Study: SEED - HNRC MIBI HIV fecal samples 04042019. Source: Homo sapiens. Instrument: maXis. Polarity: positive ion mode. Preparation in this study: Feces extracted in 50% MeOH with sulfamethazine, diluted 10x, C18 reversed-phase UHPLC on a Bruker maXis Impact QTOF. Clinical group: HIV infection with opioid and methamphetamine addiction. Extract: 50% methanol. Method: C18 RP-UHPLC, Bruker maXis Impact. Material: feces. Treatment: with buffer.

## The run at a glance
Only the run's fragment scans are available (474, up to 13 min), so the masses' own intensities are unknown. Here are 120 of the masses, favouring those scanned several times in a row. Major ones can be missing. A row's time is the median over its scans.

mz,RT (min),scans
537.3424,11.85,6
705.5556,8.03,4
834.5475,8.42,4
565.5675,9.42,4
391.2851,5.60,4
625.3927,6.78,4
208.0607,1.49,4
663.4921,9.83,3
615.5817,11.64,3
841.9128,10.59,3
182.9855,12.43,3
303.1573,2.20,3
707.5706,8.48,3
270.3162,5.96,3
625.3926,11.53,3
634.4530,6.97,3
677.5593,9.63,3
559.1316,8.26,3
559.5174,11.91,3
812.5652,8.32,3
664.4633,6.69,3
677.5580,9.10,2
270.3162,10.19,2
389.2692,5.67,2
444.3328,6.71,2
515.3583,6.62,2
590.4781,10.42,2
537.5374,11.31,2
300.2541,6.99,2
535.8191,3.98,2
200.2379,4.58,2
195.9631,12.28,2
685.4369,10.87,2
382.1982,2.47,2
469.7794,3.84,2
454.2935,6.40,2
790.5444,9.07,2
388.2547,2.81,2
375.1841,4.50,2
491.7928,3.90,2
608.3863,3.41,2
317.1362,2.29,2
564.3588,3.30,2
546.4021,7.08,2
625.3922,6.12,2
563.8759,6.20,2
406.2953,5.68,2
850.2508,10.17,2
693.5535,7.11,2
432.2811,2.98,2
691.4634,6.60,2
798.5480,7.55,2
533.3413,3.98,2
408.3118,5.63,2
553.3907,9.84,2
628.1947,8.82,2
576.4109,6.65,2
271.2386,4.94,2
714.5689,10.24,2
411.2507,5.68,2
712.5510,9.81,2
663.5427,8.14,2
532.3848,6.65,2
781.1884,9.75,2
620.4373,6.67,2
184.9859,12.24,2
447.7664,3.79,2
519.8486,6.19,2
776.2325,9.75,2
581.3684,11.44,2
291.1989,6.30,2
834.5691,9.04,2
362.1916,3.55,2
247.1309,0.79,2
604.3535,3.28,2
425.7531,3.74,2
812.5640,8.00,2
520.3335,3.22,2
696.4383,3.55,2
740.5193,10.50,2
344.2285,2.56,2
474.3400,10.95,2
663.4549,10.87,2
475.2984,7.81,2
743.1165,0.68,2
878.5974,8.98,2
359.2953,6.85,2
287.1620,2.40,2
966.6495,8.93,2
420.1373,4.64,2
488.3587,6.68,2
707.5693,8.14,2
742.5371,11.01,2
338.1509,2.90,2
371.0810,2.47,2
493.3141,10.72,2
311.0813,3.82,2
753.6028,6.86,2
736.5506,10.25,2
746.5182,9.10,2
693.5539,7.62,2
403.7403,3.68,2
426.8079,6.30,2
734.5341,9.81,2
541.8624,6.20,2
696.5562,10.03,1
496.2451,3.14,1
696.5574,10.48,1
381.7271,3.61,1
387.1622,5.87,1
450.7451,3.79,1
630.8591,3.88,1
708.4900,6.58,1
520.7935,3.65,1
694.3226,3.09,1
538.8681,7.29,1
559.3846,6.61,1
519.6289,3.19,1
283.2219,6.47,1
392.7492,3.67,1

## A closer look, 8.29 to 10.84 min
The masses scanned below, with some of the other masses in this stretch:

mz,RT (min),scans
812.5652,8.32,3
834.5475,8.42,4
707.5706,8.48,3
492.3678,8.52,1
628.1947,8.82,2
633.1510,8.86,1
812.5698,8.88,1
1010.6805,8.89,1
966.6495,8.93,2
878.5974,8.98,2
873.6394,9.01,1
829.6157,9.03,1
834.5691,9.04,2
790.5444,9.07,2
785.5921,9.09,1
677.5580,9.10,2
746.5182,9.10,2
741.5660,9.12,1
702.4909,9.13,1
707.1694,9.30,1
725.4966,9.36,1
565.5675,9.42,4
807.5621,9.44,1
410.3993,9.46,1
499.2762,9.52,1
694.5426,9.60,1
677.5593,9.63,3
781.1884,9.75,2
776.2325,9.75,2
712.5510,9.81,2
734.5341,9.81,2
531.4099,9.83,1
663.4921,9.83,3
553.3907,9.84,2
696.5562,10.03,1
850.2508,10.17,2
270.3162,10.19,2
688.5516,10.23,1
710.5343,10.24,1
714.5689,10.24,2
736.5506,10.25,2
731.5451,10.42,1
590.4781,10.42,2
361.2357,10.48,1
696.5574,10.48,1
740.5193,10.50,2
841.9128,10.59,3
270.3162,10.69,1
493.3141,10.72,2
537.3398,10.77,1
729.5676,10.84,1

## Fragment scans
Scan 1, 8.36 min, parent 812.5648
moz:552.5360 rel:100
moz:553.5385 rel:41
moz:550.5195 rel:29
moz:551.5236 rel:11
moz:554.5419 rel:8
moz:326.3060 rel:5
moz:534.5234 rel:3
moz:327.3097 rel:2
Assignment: C41H83NO12P+; most likely C41H82NO12P as [M+H]+. No structure assigned. Estimated probability 0.83.
Annotated peaks: 326.3060 C20H40NO2+; 550.5195 C35H68NO3+; 552.5360 C35H70NO3+

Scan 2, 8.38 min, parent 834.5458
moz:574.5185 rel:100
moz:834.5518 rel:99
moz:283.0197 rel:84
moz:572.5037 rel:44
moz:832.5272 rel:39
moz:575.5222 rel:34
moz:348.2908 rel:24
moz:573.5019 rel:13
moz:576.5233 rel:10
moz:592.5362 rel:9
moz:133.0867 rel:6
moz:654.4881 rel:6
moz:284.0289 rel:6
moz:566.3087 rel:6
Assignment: Probably PI-Cer 35:0;O3, C41H82NO12P, as [M+Na]+. Another ion of the same compound would help confirm this. Estimated probability 0.71.
Annotated peaks: 283.0197 C6H13NaO9P+; 348.2908 C22H38NO2+; 572.5037 C35H67NNaO3+; 574.5185 C35H69NNaO3+; 834.5518 precursor

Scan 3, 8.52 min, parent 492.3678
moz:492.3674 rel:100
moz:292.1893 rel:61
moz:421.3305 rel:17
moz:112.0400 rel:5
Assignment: C27H51NNaO5+; most likely C27H51NO5 as [M+Na]+. No structure assigned. A better scan would help confirm this. Estimated probability 0.73.
Annotated peaks: 112.0400 C5H6NO2+; 292.1893 C15H27NNaO3+; 421.3305 C24H46NaO4+; 492.3674 precursor

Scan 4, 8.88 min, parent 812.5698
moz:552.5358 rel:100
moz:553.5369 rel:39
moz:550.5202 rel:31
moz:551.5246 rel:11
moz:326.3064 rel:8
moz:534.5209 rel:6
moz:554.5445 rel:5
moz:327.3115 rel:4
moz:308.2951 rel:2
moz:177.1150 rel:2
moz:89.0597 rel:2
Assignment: C41H83NO12P+; most likely C41H82NO12P as [M+H]+. No structure assigned. Estimated probability 0.82.
Annotated peaks: 326.3064 C20H40NO2+; 550.5202 C35H68NO3+; 552.5358 C35H70NO3+

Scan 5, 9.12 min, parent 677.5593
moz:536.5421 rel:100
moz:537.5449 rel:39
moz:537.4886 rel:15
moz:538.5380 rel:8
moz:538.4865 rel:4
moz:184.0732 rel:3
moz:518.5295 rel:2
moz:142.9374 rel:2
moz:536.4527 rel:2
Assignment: Probably PE-Cer 35:0;O2, C37H77N2O6P, as [M+H]+. Estimated probability 0.90.
Annotated peaks: 536.5421 C35H70NO2+

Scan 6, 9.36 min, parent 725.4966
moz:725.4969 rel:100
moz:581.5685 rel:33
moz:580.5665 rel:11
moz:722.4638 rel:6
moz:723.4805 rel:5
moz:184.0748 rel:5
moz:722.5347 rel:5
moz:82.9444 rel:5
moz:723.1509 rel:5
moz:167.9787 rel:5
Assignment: Ion formula probably C39H74KO9+. Another ion of the same compound would help confirm this.

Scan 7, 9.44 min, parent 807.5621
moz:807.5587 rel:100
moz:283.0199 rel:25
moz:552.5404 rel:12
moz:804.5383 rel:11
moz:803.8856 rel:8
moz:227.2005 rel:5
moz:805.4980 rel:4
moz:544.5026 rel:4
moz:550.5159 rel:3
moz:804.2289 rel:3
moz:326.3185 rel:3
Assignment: Ion formula probably C44H80NaO11+. Another ion of the same compound would help confirm this.

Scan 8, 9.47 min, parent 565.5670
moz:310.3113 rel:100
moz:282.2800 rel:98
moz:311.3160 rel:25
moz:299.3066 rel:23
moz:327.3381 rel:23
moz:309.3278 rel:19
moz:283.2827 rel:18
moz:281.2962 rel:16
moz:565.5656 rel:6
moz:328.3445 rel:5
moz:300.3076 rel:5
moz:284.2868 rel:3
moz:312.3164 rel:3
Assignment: [M+H]+ of C36H72N2O2; probably N-[2-(hexadecanoylamino)ethyl]octadecanamide, CCCCCCCCCCCCCCCCCC(=O)NCCNC(=O)CCCCCCCCCCCCCCC or a near isomer. Estimated probability 0.73.
Annotated peaks: 281.2962 C18H37N2+; 282.2800 C18H36NO+; 299.3066 C18H39N2O+; 309.3278 C20H41N2+; 310.3113 C20H40NO+; 327.3381 C20H43N2O+; 565.5656 precursor

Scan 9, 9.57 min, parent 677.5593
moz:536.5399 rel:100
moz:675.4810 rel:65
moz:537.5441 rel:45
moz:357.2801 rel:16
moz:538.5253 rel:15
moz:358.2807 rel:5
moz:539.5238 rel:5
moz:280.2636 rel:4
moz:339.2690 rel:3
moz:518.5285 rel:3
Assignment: Probably PE-Cer 35:0;O2, C37H77N2O6P, as [M+H]+. Estimated probability 0.85.
Annotated peaks: 357.2801 C24H37O2+; 536.5399 C35H70NO2+

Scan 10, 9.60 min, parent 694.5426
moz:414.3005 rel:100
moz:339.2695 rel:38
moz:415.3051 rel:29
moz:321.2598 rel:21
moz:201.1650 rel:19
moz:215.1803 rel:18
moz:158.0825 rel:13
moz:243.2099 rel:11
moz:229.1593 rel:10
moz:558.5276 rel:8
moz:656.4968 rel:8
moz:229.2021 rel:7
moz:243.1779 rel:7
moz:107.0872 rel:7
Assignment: Tentatively CCCCCC=CCC=CCCCCCCCC(=O)OC1CCC2(C)C(CCC3C2CC(O)C2(C)C(C(C)CCC(=O)NCC(=O)O)CCC32)C1 or a related isomer (C44H73NO6, [M+H-H2O]+). Estimated probability 0.55.
Annotated peaks: 158.0825 C7H12NO3+; 201.1650 C15H21+; 215.1803 C16H23+; 229.1593 C16H21O+; 339.2695 C24H35O+; 414.3005 C26H40NO3+; 558.5276 C37H68NO2+

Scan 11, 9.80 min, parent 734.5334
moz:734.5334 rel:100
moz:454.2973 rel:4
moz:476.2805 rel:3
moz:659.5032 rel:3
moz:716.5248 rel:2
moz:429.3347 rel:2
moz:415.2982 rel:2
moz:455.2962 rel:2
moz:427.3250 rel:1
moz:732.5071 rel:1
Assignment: C44H73NNaO6+; most likely C44H73NO6 as [M+Na]+. No structure assigned. A better scan would help confirm this. Estimated probability 0.83.
Annotated peaks: 415.2982 C28H40NaO+; 429.3347 C26H46NaO3+; 454.2973 C28H40NO4+; 659.5032 C42H68NaO4+; 716.5248 C44H71NNaO5+; 734.5334 precursor
Candidates for C44H73NO6 [M+Na]+, with the chance of each: CCCCCC=CCC=CCCCCCCCC(=O)OC1CCC2(C)C(CCC3C2CC(O)C2(C)C(C(C)CCC(=O)NCC(=O)O)CCC32)C1 (0.39); CCCCCC=CCC=CCCCCCCCC(=O)OC1CCC2(C)C(C1)CC(O)C1C2CCC2(C)C(C(C)CCC(=O)NCC(=O)O)CCC12 (in silico) (0.05); other (0.56)

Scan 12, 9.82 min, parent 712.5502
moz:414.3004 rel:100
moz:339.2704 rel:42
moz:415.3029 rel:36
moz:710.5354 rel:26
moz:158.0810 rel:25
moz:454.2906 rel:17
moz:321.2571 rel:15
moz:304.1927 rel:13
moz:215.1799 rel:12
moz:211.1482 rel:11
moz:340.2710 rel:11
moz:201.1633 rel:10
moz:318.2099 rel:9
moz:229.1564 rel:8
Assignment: Appears at about the same time as scan 11, and together they fit one molecule, C44H73NO6, as [M+Na]+ there and [M+H]+ here. Tentatively CCCCCC=CCC=CCCCCCCCC(=O)OC1CCC2(C)C(CCC3C2CC(O)C2(C)C(C(C)CCC(=O)NCC(=O)O)CCC32)C1 or a related isomer (C44H73NO6, [M+H]+). Estimated probability 0.58. Class: Steroids and steroid derivatives.
Annotated peaks: 158.0810 C7H12NO3+; 211.1482 C16H19+; 215.1799 C16H23+; 304.1927 C18H26NO3+; 339.2704 C24H35O+; 414.3004 C26H40NO3+

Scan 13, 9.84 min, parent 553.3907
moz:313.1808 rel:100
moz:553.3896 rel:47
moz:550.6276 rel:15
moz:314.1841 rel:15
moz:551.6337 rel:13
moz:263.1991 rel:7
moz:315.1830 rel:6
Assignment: Ion formula probably C30H58NaO5S+. Estimated probability 0.71.
Annotated peaks: 263.1991 C15H28NaO2+; 313.1808 C15H30NaO3S+; 553.3896 precursor
Candidates for C30H58O5S [M+Na]+, with the chance of each: Didodecyl 3,3'-sulphinylbispropionate, CCCCCCCCCCCCOC(=O)CC[S+]([O-])CCC(=O)OCCCCCCCCCCCC (0.37); other (0.63)

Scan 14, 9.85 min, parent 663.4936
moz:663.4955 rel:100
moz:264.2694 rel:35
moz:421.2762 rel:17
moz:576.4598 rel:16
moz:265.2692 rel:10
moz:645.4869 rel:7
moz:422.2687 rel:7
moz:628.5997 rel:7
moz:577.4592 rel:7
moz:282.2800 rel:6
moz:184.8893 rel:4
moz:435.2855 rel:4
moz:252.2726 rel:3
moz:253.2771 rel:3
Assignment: Tentatively Topostin D (D640), CCCCCCCCCCCCCC(CC(=O)NCC(=O)NC(CO)C(=O)O)OC(=O)CCCCCCCCCCCC(C)C or a related isomer (C36H68N2O7, [M+Na]+). A better scan would help confirm this. Estimated probability 0.51.
Annotated peaks: 264.2694 C18H34N+; 282.2800 C18H36NO+; 435.2855 C22H40N2NaO5+; 576.4598 C33H63NNaO5+; 577.4592 C34H61N2O5+; 663.4955 precursor

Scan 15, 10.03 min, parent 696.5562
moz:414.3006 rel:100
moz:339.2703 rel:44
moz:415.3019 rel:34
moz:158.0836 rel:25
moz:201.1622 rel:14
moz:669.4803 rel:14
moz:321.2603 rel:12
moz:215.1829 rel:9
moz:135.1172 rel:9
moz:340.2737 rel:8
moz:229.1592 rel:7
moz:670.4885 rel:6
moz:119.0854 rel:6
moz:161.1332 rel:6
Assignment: C44H74NO5+; most likely C44H73NO5 as [M+H]+. No structure assigned. A better scan would help confirm this. Estimated probability 0.82.
Annotated peaks: 119.0854 C9H11+; 135.1172 C10H15+; 161.1332 C12H17+; 229.1592 C16H21O+; 339.2703 C24H35O+; 414.3006 C26H40NO3+
Candidates for C44H73NO5 [M+H]+, with the chance of each: CCCCCC=CCC=CCCCCCCCC(=O)OC1CCC2(C)C(CCC3C2CCC2(C)C(C(C)CCC(=O)NCC(=O)O)CCC32)C1 (0.36); CCCCCC=CCC=CCCCCCCCC(=O)OC1CC2C(CCC3CCCCC32C)C2CCC(C(C)CCC(=O)NCC(=O)O)C12C (in silico) (0.04); other (0.60)

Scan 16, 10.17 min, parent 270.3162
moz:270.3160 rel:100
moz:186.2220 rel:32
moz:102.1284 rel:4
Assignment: Ion formula C18H40N+; adduct and structure open. Estimated probability 1.00. Class: Organonitrogen compounds.
Annotated peaks: 102.1284 C6H16N+; 186.2220 C12H28N+; 270.3160 precursor

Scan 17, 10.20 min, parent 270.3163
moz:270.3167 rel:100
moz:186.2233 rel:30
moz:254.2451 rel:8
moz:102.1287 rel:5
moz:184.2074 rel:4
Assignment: Ion formula C18H40N+; adduct and structure open. A better scan would help confirm this.

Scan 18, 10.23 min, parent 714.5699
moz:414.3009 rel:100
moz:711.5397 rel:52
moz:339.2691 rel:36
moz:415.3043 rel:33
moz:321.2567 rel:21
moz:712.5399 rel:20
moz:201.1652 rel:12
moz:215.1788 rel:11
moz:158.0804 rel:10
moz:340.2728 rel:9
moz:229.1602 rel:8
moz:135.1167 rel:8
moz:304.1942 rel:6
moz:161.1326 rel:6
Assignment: C44H76NO6+; most likely C44H75NO6 as [M+H]+. No structure assigned. A better scan would help confirm this. Estimated probability 0.86.
Annotated peaks: 135.1167 C10H15+; 161.1326 C12H17+; 201.1652 C15H21+; 229.1602 C16H21O+; 339.2691 C24H35O+; 414.3009 C26H40NO3+
Candidates for C44H75NO6 [M+H]+, with the chance of each: CCCCCCCCC=CCCCCCCCC(=O)OC1CCC2(C)C(CCC3C2CC(O)C2(C)C(C(C)CCC(=O)NCC(=O)O)CCC32)C1 (in silico) (0.12); other (0.88)

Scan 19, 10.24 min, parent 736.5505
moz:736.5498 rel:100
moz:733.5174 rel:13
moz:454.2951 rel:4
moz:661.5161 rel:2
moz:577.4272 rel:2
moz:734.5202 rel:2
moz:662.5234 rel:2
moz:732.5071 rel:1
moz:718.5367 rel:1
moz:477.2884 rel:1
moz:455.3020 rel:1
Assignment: Elutes with scan 18, and the two masses fit one molecule, C44H75NO6, as [M+H]+ there and [M+Na]+ here. That would make the ion C44H75NNaO6+.

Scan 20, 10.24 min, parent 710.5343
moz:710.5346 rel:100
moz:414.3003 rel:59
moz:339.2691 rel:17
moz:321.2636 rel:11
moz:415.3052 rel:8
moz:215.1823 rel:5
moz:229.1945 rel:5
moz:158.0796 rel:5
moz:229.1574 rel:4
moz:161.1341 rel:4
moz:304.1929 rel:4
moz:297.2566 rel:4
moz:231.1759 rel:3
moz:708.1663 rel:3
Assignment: C42H73NNaO6+; most likely C42H73NO6 as [M+Na]+. No structure assigned. Estimated probability 0.90. Class: Steroids and steroid derivatives. Another ion of the same compound would help confirm this.
Annotated peaks: 158.0796 C5H13NNaO3+; 229.1574 C14H22NaO+; 231.1759 C16H23O+; 321.2636 C17H37O5+; 339.2691 C24H35O+; 710.5346 precursor

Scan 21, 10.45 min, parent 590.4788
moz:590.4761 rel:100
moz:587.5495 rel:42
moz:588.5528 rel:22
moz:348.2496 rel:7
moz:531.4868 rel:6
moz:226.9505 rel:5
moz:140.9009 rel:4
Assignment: Ion formula probably C34H65NNaO5+.

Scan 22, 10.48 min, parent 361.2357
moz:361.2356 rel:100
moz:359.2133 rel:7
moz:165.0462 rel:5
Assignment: Ion formula probably C20H34NaO4+. A better scan would help confirm this.

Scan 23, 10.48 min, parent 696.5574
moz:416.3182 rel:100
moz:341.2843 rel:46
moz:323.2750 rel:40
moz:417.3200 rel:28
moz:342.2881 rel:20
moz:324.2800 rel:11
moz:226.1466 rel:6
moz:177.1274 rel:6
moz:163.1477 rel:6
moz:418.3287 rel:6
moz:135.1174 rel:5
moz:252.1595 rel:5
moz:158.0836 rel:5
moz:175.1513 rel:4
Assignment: [M+H]+ of C44H73NO5; probably CCCCCC=CCC=CCCCCCCCC(=O)OC1CCC2(C)C(CCC3C2CCC2(C)C(C(C)CCC(=O)NCC(=O)O)CCC32)C1 or a near isomer. Estimated probability 0.71.
Annotated peaks: 135.1174 C10H15+; 163.1477 C12H19+; 177.1274 C12H17O+; 252.1595 C14H22NO3+; 323.2750 C24H35+; 341.2843 C24H37O+; 416.3182 C26H42NO3+

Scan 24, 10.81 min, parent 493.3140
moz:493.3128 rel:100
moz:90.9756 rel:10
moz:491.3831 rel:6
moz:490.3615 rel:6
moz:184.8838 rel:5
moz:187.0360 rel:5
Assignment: Ion formula probably C26H46NaO7+. Another ion of the same compound would help confirm this.

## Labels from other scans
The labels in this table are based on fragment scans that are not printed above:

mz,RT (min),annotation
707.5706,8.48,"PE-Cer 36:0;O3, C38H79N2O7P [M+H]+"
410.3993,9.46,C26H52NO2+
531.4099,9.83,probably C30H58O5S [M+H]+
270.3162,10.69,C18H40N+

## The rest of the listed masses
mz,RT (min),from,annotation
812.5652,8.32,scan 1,probably C41H82NO12P [M+H]+
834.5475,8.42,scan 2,"likely PI-Cer 35:0;O3, C41H82NO12P [M+Na]+"
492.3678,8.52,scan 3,probably C27H51NO5 [M+Na]+
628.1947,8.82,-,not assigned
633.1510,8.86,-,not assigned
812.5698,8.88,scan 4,probably C41H82NO12P [M+H]+
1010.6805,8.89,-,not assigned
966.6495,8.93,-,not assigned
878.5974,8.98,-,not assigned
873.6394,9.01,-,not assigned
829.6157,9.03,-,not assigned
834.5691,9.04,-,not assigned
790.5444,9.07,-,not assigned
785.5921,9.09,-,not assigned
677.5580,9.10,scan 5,"likely PE-Cer 35:0;O2, C37H77N2O6P [M+H]+"
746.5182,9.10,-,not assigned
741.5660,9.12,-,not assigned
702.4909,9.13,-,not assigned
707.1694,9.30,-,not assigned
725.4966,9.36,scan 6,tentatively C39H74KO9+
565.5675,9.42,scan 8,"likely N-[2-(hexadecanoylamino)ethyl]octadecanamide or an isomer, C36H72N2O2 [M+H]+, usually a lab contaminant"
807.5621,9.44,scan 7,tentatively C44H80NaO11+
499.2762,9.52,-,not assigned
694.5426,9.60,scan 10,"tentatively CCCCCC=CCC=CCCCCCCCC(=O)OC1CCC2(C)C(CCC3C2CC(O)C2(C)C(C(C)CCC(=O)NCC(=O)O)CCC32)C1 or an isomer, C44H73NO6 [M+H-H2O]+"
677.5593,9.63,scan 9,"likely PE-Cer 35:0;O2, C37H77N2O6P [M+H]+"
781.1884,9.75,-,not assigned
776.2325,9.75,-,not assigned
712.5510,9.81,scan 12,"tentatively CCCCCC=CCC=CCCCCCCCC(=O)OC1CCC2(C)C(CCC3C2CC(O)C2(C)C(C(C)CCC(=O)NCC(=O)O)CCC32)C1 or an isomer, C44H73NO6 [M+H]+"
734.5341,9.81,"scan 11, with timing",probably [M+Na]+ of the molecule that gives 712.5510 (C44H73NO6)
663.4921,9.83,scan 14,"tentatively Topostin D (D640) or an isomer, C36H68N2O7 [M+Na]+"
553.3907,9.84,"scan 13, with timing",probably [M+Na]+ of the molecule that gives 531.4099 (C30H58O5S)
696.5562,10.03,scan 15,probably C44H73NO5 [M+H]+
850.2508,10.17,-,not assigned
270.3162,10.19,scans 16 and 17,C18H40N+
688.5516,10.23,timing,probably [M+H]+ of the molecule that gives 710.5343 (C42H73NO6)
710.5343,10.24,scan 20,probably C42H73NO6 [M+Na]+
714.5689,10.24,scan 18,probably C44H75NO6 [M+H]+
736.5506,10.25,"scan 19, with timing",probably [M+Na]+ of the molecule that gives 714.5689 (C44H75NO6)
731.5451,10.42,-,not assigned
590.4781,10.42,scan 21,tentatively C34H65NNaO5+
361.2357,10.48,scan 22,tentatively C20H34NaO4+
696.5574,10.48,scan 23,"likely CCCCCC=CCC=CCCCCCCCC(=O)OC1CCC2(C)C(CCC3C2CCC2(C)C(C(C)CCC(=O)NCC(=O)O)CCC32)C1 or an isomer, C44H73NO5 [M+H]+"
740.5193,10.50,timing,probably [M+2Na-H]+ of the molecule that gives 696.5574 (C44H73NO5)
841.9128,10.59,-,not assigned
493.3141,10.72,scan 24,tentatively C26H46NaO7+
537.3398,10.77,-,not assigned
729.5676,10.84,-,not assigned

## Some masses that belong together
- At 9.81 min, 2 masses probably come from one molecule, tentatively CCCCCC=CCC=CCCCCCCCC(=O)OC1CCC2(C)C(CCC3C2CC(O)C2(C)C(C(C)CCC(=O)NCC(=O)O)CCC32)C1 or an isomer (C44H73NO6): 712.5510 [M+H]+ and 734.5341 [M+Na]+.
- At 9.83 min, 2 masses probably come from one molecule, C30H58O5S: 531.4099 [M+H]+ and 553.3907 [M+Na]+.
- At 10.24 min, 2 masses probably come from one molecule, C42H73NO6: 710.5343 [M+Na]+ and 688.5516 [M+H]+.
- At 10.24 min, 2 masses probably come from one molecule, C44H75NO6: 714.5689 [M+H]+ and 736.5506 [M+Na]+.
- At 10.48 min, 2 masses probably come from one molecule, likely CCCCCC=CCC=CCCCCCCCC(=O)OC1CCC2(C)C(CCC3C2CCC2(C)C(C(C)CCC(=O)NCC(=O)O)CCC32)C1 or an isomer (C44H73NO5): 696.5574 [M+H]+ and 740.5193 [M+2Na-H]+.